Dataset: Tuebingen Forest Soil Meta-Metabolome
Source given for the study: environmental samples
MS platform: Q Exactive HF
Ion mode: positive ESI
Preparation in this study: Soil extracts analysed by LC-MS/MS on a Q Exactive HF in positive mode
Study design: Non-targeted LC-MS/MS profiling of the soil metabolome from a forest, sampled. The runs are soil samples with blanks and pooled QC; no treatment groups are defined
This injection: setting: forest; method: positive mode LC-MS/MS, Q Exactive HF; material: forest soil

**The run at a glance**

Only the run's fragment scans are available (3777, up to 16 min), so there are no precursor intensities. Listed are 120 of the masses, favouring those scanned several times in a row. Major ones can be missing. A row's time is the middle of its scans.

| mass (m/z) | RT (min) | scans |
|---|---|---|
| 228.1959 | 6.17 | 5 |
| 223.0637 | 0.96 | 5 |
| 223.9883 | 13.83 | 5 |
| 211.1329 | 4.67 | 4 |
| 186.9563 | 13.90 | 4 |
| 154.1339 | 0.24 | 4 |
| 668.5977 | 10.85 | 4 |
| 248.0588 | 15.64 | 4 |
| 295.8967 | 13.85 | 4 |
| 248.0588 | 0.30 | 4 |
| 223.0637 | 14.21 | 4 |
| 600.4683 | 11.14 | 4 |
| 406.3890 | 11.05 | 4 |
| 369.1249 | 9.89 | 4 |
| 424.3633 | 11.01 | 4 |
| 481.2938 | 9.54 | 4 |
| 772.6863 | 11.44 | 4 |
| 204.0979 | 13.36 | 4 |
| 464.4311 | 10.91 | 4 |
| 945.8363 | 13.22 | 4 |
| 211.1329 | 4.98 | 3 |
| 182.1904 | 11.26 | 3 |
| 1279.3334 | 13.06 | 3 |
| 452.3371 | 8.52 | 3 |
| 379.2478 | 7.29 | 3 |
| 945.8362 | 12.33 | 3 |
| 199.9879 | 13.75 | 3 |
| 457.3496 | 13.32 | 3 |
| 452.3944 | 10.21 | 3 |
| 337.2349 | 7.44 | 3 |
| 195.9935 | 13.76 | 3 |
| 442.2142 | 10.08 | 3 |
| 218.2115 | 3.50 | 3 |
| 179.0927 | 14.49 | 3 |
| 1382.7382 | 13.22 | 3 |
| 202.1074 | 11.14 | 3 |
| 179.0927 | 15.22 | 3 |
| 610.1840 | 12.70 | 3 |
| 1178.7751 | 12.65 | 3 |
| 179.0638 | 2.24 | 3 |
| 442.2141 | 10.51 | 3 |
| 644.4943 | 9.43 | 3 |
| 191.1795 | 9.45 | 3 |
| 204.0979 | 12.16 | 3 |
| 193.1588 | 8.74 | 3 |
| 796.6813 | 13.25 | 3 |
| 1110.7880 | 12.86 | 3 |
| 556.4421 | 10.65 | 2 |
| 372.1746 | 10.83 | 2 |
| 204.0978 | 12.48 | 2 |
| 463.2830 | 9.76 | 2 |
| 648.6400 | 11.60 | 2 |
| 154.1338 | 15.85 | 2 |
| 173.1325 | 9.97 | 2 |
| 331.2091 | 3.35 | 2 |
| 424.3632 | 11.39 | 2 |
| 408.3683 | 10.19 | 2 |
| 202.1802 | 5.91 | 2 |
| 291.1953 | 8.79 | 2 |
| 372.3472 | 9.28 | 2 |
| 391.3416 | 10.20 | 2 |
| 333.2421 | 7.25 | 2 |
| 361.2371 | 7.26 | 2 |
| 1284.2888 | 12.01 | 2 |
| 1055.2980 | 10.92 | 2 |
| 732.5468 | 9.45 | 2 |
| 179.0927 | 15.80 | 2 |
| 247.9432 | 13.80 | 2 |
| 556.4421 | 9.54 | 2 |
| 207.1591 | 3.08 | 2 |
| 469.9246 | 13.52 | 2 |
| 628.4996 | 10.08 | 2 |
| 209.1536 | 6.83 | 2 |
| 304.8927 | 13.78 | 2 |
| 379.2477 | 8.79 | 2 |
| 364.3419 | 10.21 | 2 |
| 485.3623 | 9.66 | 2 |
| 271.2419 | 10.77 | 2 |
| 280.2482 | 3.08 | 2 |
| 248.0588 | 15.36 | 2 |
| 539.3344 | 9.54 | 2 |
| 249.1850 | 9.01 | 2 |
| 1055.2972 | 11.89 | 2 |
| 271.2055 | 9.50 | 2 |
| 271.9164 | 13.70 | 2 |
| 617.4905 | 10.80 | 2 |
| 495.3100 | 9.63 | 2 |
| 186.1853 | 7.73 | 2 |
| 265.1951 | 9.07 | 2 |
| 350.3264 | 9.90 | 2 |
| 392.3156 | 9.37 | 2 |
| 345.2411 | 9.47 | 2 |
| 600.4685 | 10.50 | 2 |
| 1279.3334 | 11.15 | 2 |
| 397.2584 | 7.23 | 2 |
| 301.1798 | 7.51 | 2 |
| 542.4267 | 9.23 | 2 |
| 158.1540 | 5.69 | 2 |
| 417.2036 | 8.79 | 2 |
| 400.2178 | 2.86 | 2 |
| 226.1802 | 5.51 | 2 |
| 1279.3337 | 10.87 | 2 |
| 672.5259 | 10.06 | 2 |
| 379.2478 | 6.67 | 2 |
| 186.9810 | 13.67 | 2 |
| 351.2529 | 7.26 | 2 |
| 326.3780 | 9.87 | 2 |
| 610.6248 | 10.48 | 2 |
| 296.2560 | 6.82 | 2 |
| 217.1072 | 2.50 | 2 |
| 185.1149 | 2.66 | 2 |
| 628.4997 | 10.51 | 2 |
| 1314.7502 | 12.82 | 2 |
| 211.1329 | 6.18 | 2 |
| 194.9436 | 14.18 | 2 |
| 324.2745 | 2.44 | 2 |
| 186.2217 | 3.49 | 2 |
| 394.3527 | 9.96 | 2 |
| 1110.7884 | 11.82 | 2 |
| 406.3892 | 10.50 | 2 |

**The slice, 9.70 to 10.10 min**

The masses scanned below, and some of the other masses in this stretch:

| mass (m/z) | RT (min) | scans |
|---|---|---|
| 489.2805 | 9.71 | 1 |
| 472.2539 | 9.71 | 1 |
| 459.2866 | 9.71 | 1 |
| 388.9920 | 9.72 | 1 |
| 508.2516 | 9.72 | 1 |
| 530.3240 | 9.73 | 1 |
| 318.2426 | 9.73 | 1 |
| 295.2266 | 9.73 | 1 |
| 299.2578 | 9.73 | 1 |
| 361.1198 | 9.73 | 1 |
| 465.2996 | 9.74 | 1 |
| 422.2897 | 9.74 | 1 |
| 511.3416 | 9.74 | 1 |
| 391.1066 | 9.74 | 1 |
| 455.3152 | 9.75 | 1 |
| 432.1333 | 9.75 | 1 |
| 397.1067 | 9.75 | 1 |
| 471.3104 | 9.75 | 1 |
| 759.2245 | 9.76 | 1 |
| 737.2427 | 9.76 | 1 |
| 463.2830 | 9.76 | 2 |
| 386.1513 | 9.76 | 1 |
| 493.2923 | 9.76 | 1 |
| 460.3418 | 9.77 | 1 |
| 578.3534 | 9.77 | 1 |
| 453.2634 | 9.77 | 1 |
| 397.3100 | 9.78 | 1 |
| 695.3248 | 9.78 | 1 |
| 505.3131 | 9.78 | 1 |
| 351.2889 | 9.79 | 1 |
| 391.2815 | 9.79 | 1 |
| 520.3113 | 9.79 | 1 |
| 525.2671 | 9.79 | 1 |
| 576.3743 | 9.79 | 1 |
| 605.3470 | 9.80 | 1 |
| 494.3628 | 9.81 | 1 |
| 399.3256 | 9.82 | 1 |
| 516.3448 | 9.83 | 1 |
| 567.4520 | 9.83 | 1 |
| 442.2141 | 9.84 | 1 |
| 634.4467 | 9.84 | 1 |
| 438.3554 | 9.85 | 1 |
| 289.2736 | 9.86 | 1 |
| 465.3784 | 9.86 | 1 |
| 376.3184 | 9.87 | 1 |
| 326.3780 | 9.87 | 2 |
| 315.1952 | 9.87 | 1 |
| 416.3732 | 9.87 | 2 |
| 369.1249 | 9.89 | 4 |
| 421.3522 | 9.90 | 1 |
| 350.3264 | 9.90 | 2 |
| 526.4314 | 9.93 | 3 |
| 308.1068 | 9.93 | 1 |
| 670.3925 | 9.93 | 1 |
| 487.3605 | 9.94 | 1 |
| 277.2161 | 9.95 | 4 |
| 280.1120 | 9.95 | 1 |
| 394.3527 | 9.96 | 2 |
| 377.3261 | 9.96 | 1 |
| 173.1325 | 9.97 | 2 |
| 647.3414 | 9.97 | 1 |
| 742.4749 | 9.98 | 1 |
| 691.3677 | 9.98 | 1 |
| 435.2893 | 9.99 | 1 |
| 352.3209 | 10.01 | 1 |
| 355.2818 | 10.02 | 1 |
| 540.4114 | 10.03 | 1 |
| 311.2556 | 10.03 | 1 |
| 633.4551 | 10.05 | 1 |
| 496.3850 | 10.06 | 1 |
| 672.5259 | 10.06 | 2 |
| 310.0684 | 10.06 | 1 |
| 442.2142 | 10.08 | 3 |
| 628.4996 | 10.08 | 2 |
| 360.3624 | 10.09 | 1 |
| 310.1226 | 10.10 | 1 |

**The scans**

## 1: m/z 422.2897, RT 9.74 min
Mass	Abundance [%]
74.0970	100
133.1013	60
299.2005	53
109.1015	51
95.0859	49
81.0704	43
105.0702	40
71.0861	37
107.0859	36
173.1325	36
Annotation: The ion is C24H40NO5+. (p = 1.00).
Assigned peaks:
- m/z 173.1325 C13H17+
- m/z 133.1013 C10H13+
- m/z 109.1015 C8H13+
- m/z 107.0859 C8H11+
- m/z 105.0702 C8H9+
- m/z 95.0859 C7H11+
- m/z 81.0704 C6H9+
- m/z 71.0861 C5H11+

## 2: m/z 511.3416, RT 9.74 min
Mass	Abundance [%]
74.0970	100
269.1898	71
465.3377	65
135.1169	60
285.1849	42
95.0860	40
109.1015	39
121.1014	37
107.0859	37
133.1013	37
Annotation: Ion formula probably C32H47O5+. (p = 0.62).
Assigned peaks:
- m/z 465.3377 C31H45O3+ (loss of CH2O2)
- m/z 285.1849 C19H25O2+
- m/z 269.1898 C19H25O+
- m/z 135.1169 C10H15+
- m/z 133.1013 C10H13+
- m/z 121.1014 C9H13+
- m/z 109.1015 C8H13+
- m/z 107.0859 C8H11+
- m/z 95.0860 C7H11+

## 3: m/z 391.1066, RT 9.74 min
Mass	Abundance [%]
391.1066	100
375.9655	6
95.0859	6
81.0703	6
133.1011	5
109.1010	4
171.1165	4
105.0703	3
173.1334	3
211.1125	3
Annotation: The ion is C21H21NaO4P+. Another ion of the same compound would help confirm this. (p = 0.97).
Assigned peaks:
- m/z 391.1066 precursor
- m/z 211.1125 C15H15O+ (loss of C6H6NaO3P)
- m/z 173.1334 C13H17+
- m/z 171.1165 C13H15+
- m/z 133.1011 C10H13+
- m/z 109.1010 C8H13+
- m/z 105.0703 C8H9+
- m/z 95.0859 C7H11+
- m/z 81.0703 C6H9+

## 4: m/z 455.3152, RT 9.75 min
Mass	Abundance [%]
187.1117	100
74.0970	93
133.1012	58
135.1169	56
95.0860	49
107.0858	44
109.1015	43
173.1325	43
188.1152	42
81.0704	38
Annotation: The ion is C29H43O4+. (p = 0.99).
Assigned peaks:
- m/z 187.1117 C13H15O+
- m/z 173.1325 C13H17+
- m/z 135.1169 C10H15+
- m/z 133.1012 C10H13+
- m/z 109.1015 C8H13+
- m/z 107.0858 C8H11+
- m/z 95.0860 C7H11+
- m/z 81.0704 C6H9+

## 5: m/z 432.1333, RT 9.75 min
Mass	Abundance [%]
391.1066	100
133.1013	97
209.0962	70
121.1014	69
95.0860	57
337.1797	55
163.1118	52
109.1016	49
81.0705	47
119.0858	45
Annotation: Small ions: 163.1118 C11H15O+, 133.1013 C10H13+, 121.1014 C9H13+, 119.0858 C9H11+, 109.1016 C8H13+, 95.0860 C7H11+, 81.0705 C6H9+.

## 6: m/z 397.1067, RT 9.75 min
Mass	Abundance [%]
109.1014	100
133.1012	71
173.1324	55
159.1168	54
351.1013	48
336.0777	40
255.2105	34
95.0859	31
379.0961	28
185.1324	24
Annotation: Losses from the precursor: H2O to 379.0961, CH2O2 to 351.1013. Tentative formulas, best first: C17H21N2O7S+, score 0.79. Top candidate: [M+H]+ of C17H20N2O7S. If C17H21N2O7S+: fragments: 379.0961 C17H19N2O6S+, 351.1013 C16H19N2O5S+, 185.1324 C14H17+, 173.1324 C13H17+, 159.1168 C12H15+, 133.1012 C10H13+, 109.1014 C8H13+, 95.0859 C7H11+.

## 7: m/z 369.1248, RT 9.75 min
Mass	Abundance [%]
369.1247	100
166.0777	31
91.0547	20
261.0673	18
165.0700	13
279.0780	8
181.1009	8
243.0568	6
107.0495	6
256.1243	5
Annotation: The ion is C21H22O4P+. (p = 1.00). Class: Organic phosphoric acids and derivatives.
Assigned peaks:
- m/z 369.1247 precursor
- m/z 279.0780 C14H16O4P+ (loss of C7H6)
- m/z 261.0673 C14H14O3P+ (loss of C7H8O)
- m/z 256.1243 C20H16+•
- m/z 181.1009 C14H13+ (loss of C7H9O4P)
- m/z 166.0777 C13H10+•
- m/z 165.0700 C13H9+
- m/z 107.0495 C7H7O+
- m/z 91.0547 C7H7+

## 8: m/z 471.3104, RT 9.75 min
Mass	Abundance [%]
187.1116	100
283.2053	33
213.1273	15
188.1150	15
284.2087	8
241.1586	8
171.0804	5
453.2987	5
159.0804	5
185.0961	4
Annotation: Ion C29H43O5+, likely [M+H]+ of C29H42O5; structure open. (p = 0.88). Class: Prenol lipids.
Candidates for C29H42O5 [M+H]+, with the chance of each:
- CC(C)c1ccc2c(c1)C(=O)CC1C(C)(COC(=O)CCCCCCCC(=O)O)CCCC21C (in silico): 0.15
- not listed: 0.85
Assigned peaks:
- m/z 283.2053 C20H27O+ (loss of C9H16O4)
- m/z 241.1586 C17H21O+
- m/z 213.1273 C15H17O+
- m/z 187.1116 C13H15O+
- m/z 185.0961 C13H13O+
- m/z 171.0804 C12H11O+
- m/z 159.0804 C11H11O+

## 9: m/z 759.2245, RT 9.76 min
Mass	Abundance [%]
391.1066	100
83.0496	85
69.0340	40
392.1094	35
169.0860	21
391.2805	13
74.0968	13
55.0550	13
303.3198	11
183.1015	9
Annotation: Ion formula probably C42H42NaO8P2+. Another ion of the same compound would help confirm this. (p = 0.56).
Assigned peaks:
- m/z 391.1066 C14H26NaO7P2+
- m/z 183.1015 C10H15O3+
- m/z 169.0860 C9H13O3+
- m/z 83.0496 C5H7O+
- m/z 69.0340 C4H5O+
- m/z 55.0550 C4H7+

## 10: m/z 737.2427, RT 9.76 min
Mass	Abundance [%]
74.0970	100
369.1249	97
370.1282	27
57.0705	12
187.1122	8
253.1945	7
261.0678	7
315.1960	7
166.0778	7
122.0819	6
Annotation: Possibly a dimer of the ion at 369.1249. Small ions: 122.0819 C4H12NO3+, 74.0970 C4H12N+.

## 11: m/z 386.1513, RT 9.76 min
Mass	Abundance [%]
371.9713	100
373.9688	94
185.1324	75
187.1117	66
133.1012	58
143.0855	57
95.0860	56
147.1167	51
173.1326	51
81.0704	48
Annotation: Ion formula probably C21H25NO4P+. Another ion of the same compound would help confirm this. (p = 0.54).
Assigned peaks:
- m/z 187.1117 C13H15O+ (loss of C8H10NO3P)
- m/z 185.1324 C14H17+
- m/z 173.1326 C13H17+
- m/z 147.1167 C11H15+
- m/z 143.0855 C11H11+
- m/z 133.1012 C10H13+
- m/z 95.0860 C7H11+
- m/z 81.0704 C6H9+

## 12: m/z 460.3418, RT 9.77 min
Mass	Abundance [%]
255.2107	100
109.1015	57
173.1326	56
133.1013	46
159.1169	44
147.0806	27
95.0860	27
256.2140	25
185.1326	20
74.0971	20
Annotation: The ion is C28H46NO4+. (p = 0.99).
Assigned peaks:
- m/z 255.2107 C19H27+
- m/z 185.1326 C14H17+
- m/z 173.1326 C13H17+
- m/z 159.1169 C12H15+
- m/z 147.0806 C10H11O+
- m/z 133.1013 C10H13+
- m/z 109.1015 C8H13+
- m/z 95.0860 C7H11+

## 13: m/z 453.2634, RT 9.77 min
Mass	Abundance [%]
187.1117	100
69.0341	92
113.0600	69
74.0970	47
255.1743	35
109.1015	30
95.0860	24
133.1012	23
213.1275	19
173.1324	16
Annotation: Ion formula probably C28H37O5+. (p = 0.63).
Assigned peaks:
- m/z 255.1743 C18H23O+ (loss of C10H14O4)
- m/z 213.1275 C15H17O+
- m/z 187.1117 C13H15O+
- m/z 173.1324 C13H17+
- m/z 133.1012 C10H13+
- m/z 113.0600 C6H9O2+
- m/z 109.1015 C8H13+
- m/z 95.0860 C7H11+
- m/z 69.0341 C4H5O+

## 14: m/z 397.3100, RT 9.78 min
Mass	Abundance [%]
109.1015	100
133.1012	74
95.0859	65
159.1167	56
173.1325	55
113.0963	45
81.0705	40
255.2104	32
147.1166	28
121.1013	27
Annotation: Ion formula probably C27H41O2+. (p = 0.83).
Assigned peaks:
- m/z 255.2104 C19H27+ (loss of C8H14O2)
- m/z 173.1325 C13H17+
- m/z 159.1167 C12H15+
- m/z 147.1166 C11H15+
- m/z 133.1012 C10H13+
- m/z 121.1013 C9H13+
- m/z 113.0963 C7H13O+
- m/z 109.1015 C8H13+
- m/z 95.0859 C7H11+
- m/z 81.0705 C6H9+

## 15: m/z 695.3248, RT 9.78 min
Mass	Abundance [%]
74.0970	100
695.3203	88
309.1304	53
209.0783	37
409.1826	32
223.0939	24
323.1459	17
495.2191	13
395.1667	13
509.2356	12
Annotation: Small ions: 74.0970 C4H12N+.

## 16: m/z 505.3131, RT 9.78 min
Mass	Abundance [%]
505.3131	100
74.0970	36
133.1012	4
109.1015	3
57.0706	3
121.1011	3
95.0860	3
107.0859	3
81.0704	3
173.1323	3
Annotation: Small ions: 133.1012 C10H13+, 121.1011 C9H13+, 109.1015 C8H13+, 107.0859 C8H11+, 95.0860 C7H11+, 81.0704 C6H9+, 74.0970 C4H12N+.

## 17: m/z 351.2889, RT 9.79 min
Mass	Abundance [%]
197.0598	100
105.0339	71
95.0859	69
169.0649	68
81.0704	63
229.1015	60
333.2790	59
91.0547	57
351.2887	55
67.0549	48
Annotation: Ion formula probably C22H39O3+. (p = 0.83).
Assigned peaks:
- m/z 351.2887 precursor
- m/z 333.2790 C22H37O2+ (loss of H2O)
- m/z 105.0339 C7H5O+
- m/z 95.0859 C7H11+
- m/z 91.0547 C7H7+
- m/z 81.0704 C6H9+
- m/z 67.0549 C5H7+

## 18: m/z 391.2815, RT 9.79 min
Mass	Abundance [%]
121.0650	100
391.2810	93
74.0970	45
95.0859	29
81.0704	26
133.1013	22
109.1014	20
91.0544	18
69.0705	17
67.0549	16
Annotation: The ion is C22H40NaO4+. Another ion of the same compound would help confirm this. (p = 0.91).
Assigned peaks:
- m/z 391.2810 precursor
- m/z 133.1013 C10H13+
- m/z 121.0650 C8H9O+
- m/z 109.1014 C8H13+
- m/z 95.0859 C7H11+
- m/z 91.0544 C7H7+
- m/z 81.0704 C6H9+
- m/z 69.0705 C5H9+
- m/z 67.0549 C5H7+

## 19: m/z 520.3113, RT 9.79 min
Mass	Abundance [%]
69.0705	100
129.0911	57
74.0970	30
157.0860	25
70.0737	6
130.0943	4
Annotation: The ion is C25H46NO10+. (p = 0.97).
Assigned peaks:
- m/z 157.0860 C8H13O3+
- m/z 129.0911 C7H13O2+
- m/z 69.0705 C5H9+

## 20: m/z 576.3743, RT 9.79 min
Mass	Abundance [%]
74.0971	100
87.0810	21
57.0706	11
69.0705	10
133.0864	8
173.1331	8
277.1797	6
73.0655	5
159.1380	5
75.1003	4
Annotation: Ion formula probably C29H54NO10+. (p = 0.58).
Assigned peaks:
- m/z 277.1797 C17H25O3+
- m/z 173.1331 C13H17+
- m/z 159.1380 C9H19O2+
- m/z 133.0864 C6H13O3+
- m/z 87.0810 C5H11O+
- m/z 74.0971 C4H12N+
- m/z 73.0655 C4H9O+
- m/z 69.0705 C5H9+
- m/z 57.0706 C4H9+

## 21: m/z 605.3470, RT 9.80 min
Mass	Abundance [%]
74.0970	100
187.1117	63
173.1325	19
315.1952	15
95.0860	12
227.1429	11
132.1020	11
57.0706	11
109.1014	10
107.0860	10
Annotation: Small ions: 173.1325 C13H17+, 132.1020 C6H14NO2+, 109.1014 C8H13+, 107.0860 C8H11+, 95.0860 C7H11+, 74.0970 C4H12N+.

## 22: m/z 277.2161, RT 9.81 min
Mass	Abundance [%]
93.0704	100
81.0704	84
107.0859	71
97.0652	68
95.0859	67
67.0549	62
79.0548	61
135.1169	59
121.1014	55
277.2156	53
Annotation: The ion is C18H29O2+. (p = 1.00).
Assigned peaks:
- m/z 277.2156 precursor
- m/z 135.1169 C10H15+ (loss of C8H14O2)
- m/z 121.1014 C9H13+ (loss of C9H16O2)
- m/z 107.0859 C8H11+ (loss of C10H18O2)
- m/z 97.0652 C6H9O+ (loss of C12H20O)
- m/z 95.0859 C7H11+ (loss of C11H18O2)
- m/z 93.0704 C7H9+ (loss of C11H20O2)
- m/z 81.0704 C6H9+ (loss of C12H20O2)
- m/z 79.0548 C6H7+ (loss of C12H22O2)
- m/z 67.0549 C5H7+

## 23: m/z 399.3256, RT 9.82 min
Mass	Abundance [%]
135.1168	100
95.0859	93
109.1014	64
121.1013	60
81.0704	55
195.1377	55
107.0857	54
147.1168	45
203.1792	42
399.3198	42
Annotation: The ion is C27H43O2+. (p = 0.99). Class: Steroids and steroid derivatives.
Candidates for C27H44O3 [M+H-H2O]+, with the chance of each:
- 3-Epicabraleahydroxylactone, CC1(C2CCC3(C)C2CCC2C4(C)CCC(O)C(C)(C)C4CCC23C)CCC(=O)O1: 0.19
- not listed: 0.81
Assigned peaks:
- m/z 203.1792 C15H23+ (loss of C12H20O2)
- m/z 195.1377 C12H19O2+
- m/z 147.1168 C11H15+
- m/z 135.1168 C10H15+
- m/z 121.1013 C9H13+
- m/z 109.1014 C8H13+
- m/z 107.0857 C8H11+
- m/z 95.0859 C7H11+
- m/z 81.0704 C6H9+

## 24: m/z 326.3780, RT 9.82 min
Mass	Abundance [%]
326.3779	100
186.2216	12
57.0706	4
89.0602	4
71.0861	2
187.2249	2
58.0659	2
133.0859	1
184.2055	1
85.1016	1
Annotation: [M]+ of C22H48N: Didecyl-dimethylammonium, CCCCCCCCCC[N+](C)(C)CCCCCCCCCC, or an isomer much like it. (p = 0.92). Class: Organonitrogen compounds.
Assigned peaks:
- m/z 326.3779 precursor
- m/z 186.2216 C12H28N+ (loss of C10H20)
- m/z 184.2055 C12H26N+ (loss of C10H22)
- m/z 85.1016 C6H13+
- m/z 71.0861 C5H11+
- m/z 58.0659 C3H8N+
- m/z 57.0706 C4H9+

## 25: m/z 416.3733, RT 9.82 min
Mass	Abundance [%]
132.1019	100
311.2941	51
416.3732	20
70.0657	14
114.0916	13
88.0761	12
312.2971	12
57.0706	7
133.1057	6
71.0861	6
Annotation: Tentatively CCCCCCCCCCCCCCCCCC(=O)OCCN(CCO)CCO or a related isomer (C24H49NO4, [M+H]+). (p = 0.61). Class: Fatty Acyls.
Assigned peaks:
- m/z 416.3732 precursor
- m/z 132.1019 C6H14NO2+
- m/z 114.0916 C6H12NO+
- m/z 88.0761 C4H10NO+
- m/z 71.0861 C5H11+
- m/z 70.0657 C4H8N+
- m/z 57.0706 C4H9+

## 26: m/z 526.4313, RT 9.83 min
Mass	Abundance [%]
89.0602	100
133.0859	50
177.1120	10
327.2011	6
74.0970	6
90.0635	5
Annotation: Ion C27H60NO8+, likely [M+NH4]+ of C27H56O8; structure open. (p = 0.97). Class: Organooxygen compounds.
Candidates for C27H56O8 [M+NH4]+, with the chance of each:
- CCCCCCCCCCCCCOCCOCCOCCOCCOCCOCCOCCO: 0.19
- CCCCCCCCCCCC(C)OCCOCCOCCOCCOCCOCCOCCO (in silico): 0.10
- not listed: 0.71
Assigned peaks:
- m/z 327.2011 C14H31O8+ (loss of C13H29N)

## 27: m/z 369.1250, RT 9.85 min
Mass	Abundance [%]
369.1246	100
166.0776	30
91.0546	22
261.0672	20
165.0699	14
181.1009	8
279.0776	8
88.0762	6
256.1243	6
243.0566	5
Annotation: Ion C21H22O4P+, likely [M+H]+ of C21H21O4P; structure open. (p = 0.99).
Assigned peaks:
- m/z 369.1246 precursor
- m/z 261.0672 C14H14O3P+ (loss of C7H8O)
- m/z 256.1243 C20H16+•
- m/z 181.1009 C14H13+ (loss of C7H9O4P)
- m/z 166.0776 C13H10+•
- m/z 165.0699 C13H9+
- m/z 91.0546 C7H7+

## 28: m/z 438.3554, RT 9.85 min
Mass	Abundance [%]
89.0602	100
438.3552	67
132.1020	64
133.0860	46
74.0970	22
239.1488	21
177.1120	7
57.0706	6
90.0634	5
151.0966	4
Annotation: Appears at about the same time as scan 25, and together they fit one molecule, C24H49NO4, as [M+H]+ there and [M+Na]+ here. Tentatively CCCCCCCCCCCCCCCCCC(=O)OCCN(CCO)CCO or a related isomer (C24H49NO4, [M+Na]+). (p = 0.58). Class: Fatty Acyls. Another ion of the same compound would help confirm this.
Assigned peaks:
- m/z 438.3552 precursor
- m/z 151.0966 C6H15O4+
- m/z 132.1020 C6H14NO2+
- m/z 74.0970 C4H12N+
- m/z 57.0706 C4H9+

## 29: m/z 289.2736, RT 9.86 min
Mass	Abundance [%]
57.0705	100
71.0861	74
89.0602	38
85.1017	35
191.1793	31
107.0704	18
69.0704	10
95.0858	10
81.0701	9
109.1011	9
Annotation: Ion C17H37O3+, likely [M+H]+ of C17H36O3; structure open. (p = 0.98).
Assigned peaks:
- m/z 191.1793 C14H23+
- m/z 109.1011 C8H13+
- m/z 107.0704 C4H11O3+ (loss of C13H26)
- m/z 95.0858 C7H11+
- m/z 85.1017 C6H13+
- m/z 81.0701 C6H9+
- m/z 71.0861 C5H11+
- m/z 69.0704 C5H9+
- m/z 57.0705 C4H9+

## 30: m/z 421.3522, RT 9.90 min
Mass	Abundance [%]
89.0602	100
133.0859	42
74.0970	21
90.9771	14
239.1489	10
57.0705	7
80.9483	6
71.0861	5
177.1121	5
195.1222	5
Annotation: Ion C23H49O6+, likely [M+H]+ of C23H48O6; structure open. (p = 0.95). Class: Organooxygen compounds.
Candidates for C23H48O6 [M+H]+, with the chance of each:
- 2-[2-[2-[2-(2-tridecoxyethoxy)ethoxy]ethoxy]ethoxy]ethanol, CCCCCCCCCCCCCOCCOCCOCCOCCOCCO: 0.48
- not listed: 0.52
Assigned peaks:
- m/z 239.1489 C10H23O6+ (loss of C13H26)
- m/z 195.1222 C8H19O5+
- m/z 71.0861 C5H11+
- m/z 57.0705 C4H9+

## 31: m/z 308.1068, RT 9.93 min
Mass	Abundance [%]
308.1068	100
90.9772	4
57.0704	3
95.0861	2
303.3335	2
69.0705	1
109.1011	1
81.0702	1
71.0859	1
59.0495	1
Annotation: Small ions: 109.1011 C8H13+, 95.0861 C7H11+, 81.0702 C6H9+, 71.0859 C5H11+, 69.0705 C5H9+, 59.0495 C3H7O+, 57.0704 C4H9+.

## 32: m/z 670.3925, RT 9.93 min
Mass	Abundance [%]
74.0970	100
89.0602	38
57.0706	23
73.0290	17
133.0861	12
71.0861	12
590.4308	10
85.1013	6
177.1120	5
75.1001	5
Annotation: Small ions: 133.0861 C6H13O3+, 89.0602 C4H9O2+, 85.1013 C6H13+, 74.0970 C4H12N+, 73.0290 C3H5O2+, 71.0861 C5H11+. Tentative formulas, best first: C36H57NNaO9+, score 0.20.

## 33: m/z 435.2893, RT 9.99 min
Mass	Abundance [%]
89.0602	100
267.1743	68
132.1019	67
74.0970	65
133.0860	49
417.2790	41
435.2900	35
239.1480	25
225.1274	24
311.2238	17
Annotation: Ion formula probably C29H39O3+. (p = 0.80).
Assigned peaks:
- m/z 435.2900 precursor
- m/z 417.2790 C29H37O2+ (loss of H2O)
- m/z 267.1743 C19H23O+ (loss of C10H16O2)
- m/z 225.1274 C16H17O+

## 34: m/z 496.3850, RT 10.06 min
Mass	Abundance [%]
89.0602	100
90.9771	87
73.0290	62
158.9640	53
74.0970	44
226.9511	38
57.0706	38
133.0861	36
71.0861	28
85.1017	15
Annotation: The ion is C25H54NO8+. (p = 0.91).
Assigned peaks:
- m/z 133.0861 C6H13O3+
- m/z 89.0602 C4H9O2+
- m/z 85.1017 C6H13+
- m/z 73.0290 C3H5O2+
- m/z 71.0861 C5H11+
- m/z 57.0706 C4H9+

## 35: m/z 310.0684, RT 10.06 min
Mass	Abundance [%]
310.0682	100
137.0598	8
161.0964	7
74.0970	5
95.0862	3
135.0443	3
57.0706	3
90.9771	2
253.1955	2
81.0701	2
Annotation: Small ions: 95.0862 C7H11+, 81.0701 C6H9+, 74.0970 C4H12N+. Tentative formulas, best first: C10H17NO8P+, score 0.20.

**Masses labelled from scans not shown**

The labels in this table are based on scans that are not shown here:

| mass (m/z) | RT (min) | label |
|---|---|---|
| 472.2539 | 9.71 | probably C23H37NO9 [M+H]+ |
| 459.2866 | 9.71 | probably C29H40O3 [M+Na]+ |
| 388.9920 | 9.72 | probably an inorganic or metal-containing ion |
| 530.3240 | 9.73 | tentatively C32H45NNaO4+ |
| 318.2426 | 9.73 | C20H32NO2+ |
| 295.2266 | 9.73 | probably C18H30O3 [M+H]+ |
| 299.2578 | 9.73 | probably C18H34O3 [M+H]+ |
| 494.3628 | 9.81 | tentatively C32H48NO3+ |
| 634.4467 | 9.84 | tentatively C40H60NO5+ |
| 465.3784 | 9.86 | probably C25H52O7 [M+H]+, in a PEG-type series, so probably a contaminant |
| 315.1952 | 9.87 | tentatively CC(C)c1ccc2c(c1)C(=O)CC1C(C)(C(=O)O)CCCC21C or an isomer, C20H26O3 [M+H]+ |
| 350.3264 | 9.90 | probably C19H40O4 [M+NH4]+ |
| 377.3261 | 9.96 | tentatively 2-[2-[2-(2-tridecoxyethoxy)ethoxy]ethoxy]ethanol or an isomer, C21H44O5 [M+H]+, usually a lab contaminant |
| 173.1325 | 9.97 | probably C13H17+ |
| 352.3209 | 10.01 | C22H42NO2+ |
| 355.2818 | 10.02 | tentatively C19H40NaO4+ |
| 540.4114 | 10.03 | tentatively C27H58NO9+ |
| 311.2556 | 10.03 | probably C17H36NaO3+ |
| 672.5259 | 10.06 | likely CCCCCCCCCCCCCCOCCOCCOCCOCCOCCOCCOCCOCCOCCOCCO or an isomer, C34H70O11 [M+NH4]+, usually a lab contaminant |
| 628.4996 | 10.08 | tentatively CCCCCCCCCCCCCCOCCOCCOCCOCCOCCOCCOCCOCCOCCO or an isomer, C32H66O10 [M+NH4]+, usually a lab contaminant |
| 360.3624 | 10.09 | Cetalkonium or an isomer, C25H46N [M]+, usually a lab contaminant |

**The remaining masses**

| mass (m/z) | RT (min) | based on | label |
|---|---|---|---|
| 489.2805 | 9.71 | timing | probably [M+NH4]+ of the molecule that gives 472.2539 (C23H37NO9) |
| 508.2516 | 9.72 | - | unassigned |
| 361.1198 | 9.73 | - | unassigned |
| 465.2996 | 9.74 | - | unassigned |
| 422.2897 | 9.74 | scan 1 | C24H40NO5+ |
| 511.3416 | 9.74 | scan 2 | tentatively C32H47O5+ |
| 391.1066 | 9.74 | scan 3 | probably C21H21NaO4P+ |
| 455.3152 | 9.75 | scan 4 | C29H43O4+ |
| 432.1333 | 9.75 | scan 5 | unassigned |
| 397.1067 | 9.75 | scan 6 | unassigned |
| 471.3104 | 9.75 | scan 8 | probably C29H42O5 [M+H]+ |
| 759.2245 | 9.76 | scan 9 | tentatively C42H42NaO8P2+ |
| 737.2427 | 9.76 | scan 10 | unassigned |
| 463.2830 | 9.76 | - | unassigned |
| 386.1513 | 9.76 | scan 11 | tentatively C21H25NO4P+ |
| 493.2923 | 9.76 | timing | probably [M+Na]+ of the molecule that gives 471.3104 (C29H42O5) |
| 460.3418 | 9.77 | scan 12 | C28H46NO4+ |
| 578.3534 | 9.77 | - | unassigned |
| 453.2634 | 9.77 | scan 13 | tentatively C28H37O5+ |
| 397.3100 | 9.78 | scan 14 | tentatively C27H41O2+ |
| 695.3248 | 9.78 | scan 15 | unassigned |
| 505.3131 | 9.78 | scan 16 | unassigned |
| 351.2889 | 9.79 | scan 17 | tentatively C22H39O3+ |
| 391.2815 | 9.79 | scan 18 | probably C22H40NaO4+ |
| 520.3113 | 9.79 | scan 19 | C25H46NO10+ |
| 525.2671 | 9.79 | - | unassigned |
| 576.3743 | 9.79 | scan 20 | tentatively C29H54NO10+ |
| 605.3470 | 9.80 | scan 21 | unassigned |
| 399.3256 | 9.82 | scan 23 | C27H43O2+ |
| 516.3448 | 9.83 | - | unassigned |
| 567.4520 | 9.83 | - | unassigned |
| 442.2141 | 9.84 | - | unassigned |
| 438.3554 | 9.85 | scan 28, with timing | probably [M+Na]+ of the molecule that gives 416.3732 (tentatively CCCCCCCCCCCCCCCCCC(=O)OCCN(CCO)CCO or an isomer), usually a lab contaminant |
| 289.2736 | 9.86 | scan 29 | probably C17H36O3 [M+H]+, in a PEG-type series, so probably a contaminant |
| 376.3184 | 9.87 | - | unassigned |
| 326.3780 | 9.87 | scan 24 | Didecyl-dimethylammonium or an isomer, C22H48N [M]+, usually a lab contaminant |
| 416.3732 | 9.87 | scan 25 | tentatively CCCCCCCCCCCCCCCCCC(=O)OCCN(CCO)CCO or an isomer, C24H49NO4 [M+H]+, usually a lab contaminant |
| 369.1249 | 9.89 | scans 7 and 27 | probably C21H21O4P [M+H]+ |
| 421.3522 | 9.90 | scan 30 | probably C23H48O6 [M+H]+, in a PEG-type series, so probably a contaminant |
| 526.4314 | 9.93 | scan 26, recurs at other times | probably C27H56O8 [M+NH4]+ (perhaps background, or a peak's tail) |
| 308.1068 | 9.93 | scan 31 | unassigned |
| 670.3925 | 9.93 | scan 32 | unassigned |
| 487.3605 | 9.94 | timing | probably [M+Na]+ of the molecule that gives 465.3784 (C25H52O7), in a PEG-type series, so probably a contaminant |
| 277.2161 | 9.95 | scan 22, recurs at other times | C18H29O2+ (perhaps background, or a peak's tail) |
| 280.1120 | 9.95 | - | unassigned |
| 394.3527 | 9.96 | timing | probably [M+NH4]+ of the molecule that gives 377.3261 (C21H44O5), usually a lab contaminant |
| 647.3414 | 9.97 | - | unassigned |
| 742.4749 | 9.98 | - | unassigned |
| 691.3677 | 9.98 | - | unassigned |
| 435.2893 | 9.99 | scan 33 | tentatively C29H39O3+ |
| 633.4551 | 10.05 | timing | probably [M+Na]+ of the molecule that gives 628.4996 (tentatively CCCCCCCCCCCCCCOCCOCCOCCOCCOCCOCCOCCOCCOCCO or an isomer), usually a lab contaminant |
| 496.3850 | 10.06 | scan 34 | C25H54NO8+ |
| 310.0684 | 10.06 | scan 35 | unassigned |
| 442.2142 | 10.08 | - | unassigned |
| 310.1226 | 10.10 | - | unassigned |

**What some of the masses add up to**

- At 9.71 min, 2 masses probably come from one molecule, C23H37NO9: 472.2539 [M+H]+ and 489.2805 [M+NH4]+.
- At 9.75 min, 2 masses probably come from one molecule, C29H42O5: 471.3104 [M+H]+ and 493.2923 [M+Na]+.
- At 9.86 min, 2 masses probably come from one molecule, C25H52O7, in a PEG-type series, so probably a contaminant: 465.3784 [M+H]+ and 487.3605 [M+Na]+.
- At 9.87 min, 2 masses probably come from one molecule, tentatively CCCCCCCCCCCCCCCCCC(=O)OCCN(CCO)CCO or an isomer (C24H49NO4), usually a lab contaminant: 416.3732 [M+H]+ and 438.3554 [M+Na]+.
- At 9.96 min, 2 masses probably come from one molecule, tentatively 2-[2-[2-(2-tridecoxyethoxy)ethoxy]ethoxy]ethanol or an isomer (C21H44O5), usually a lab contaminant: 377.3261 [M+H]+ and 394.3527 [M+NH4]+.
- At 10.08 min, 2 masses probably come from one molecule, tentatively CCCCCCCCCCCCCCOCCOCCOCCOCCOCCOCCOCCOCCOCCO or an isomer (C32H66O10), usually a lab contaminant: 628.4996 [M+NH4]+ and 633.4551 [M+Na]+.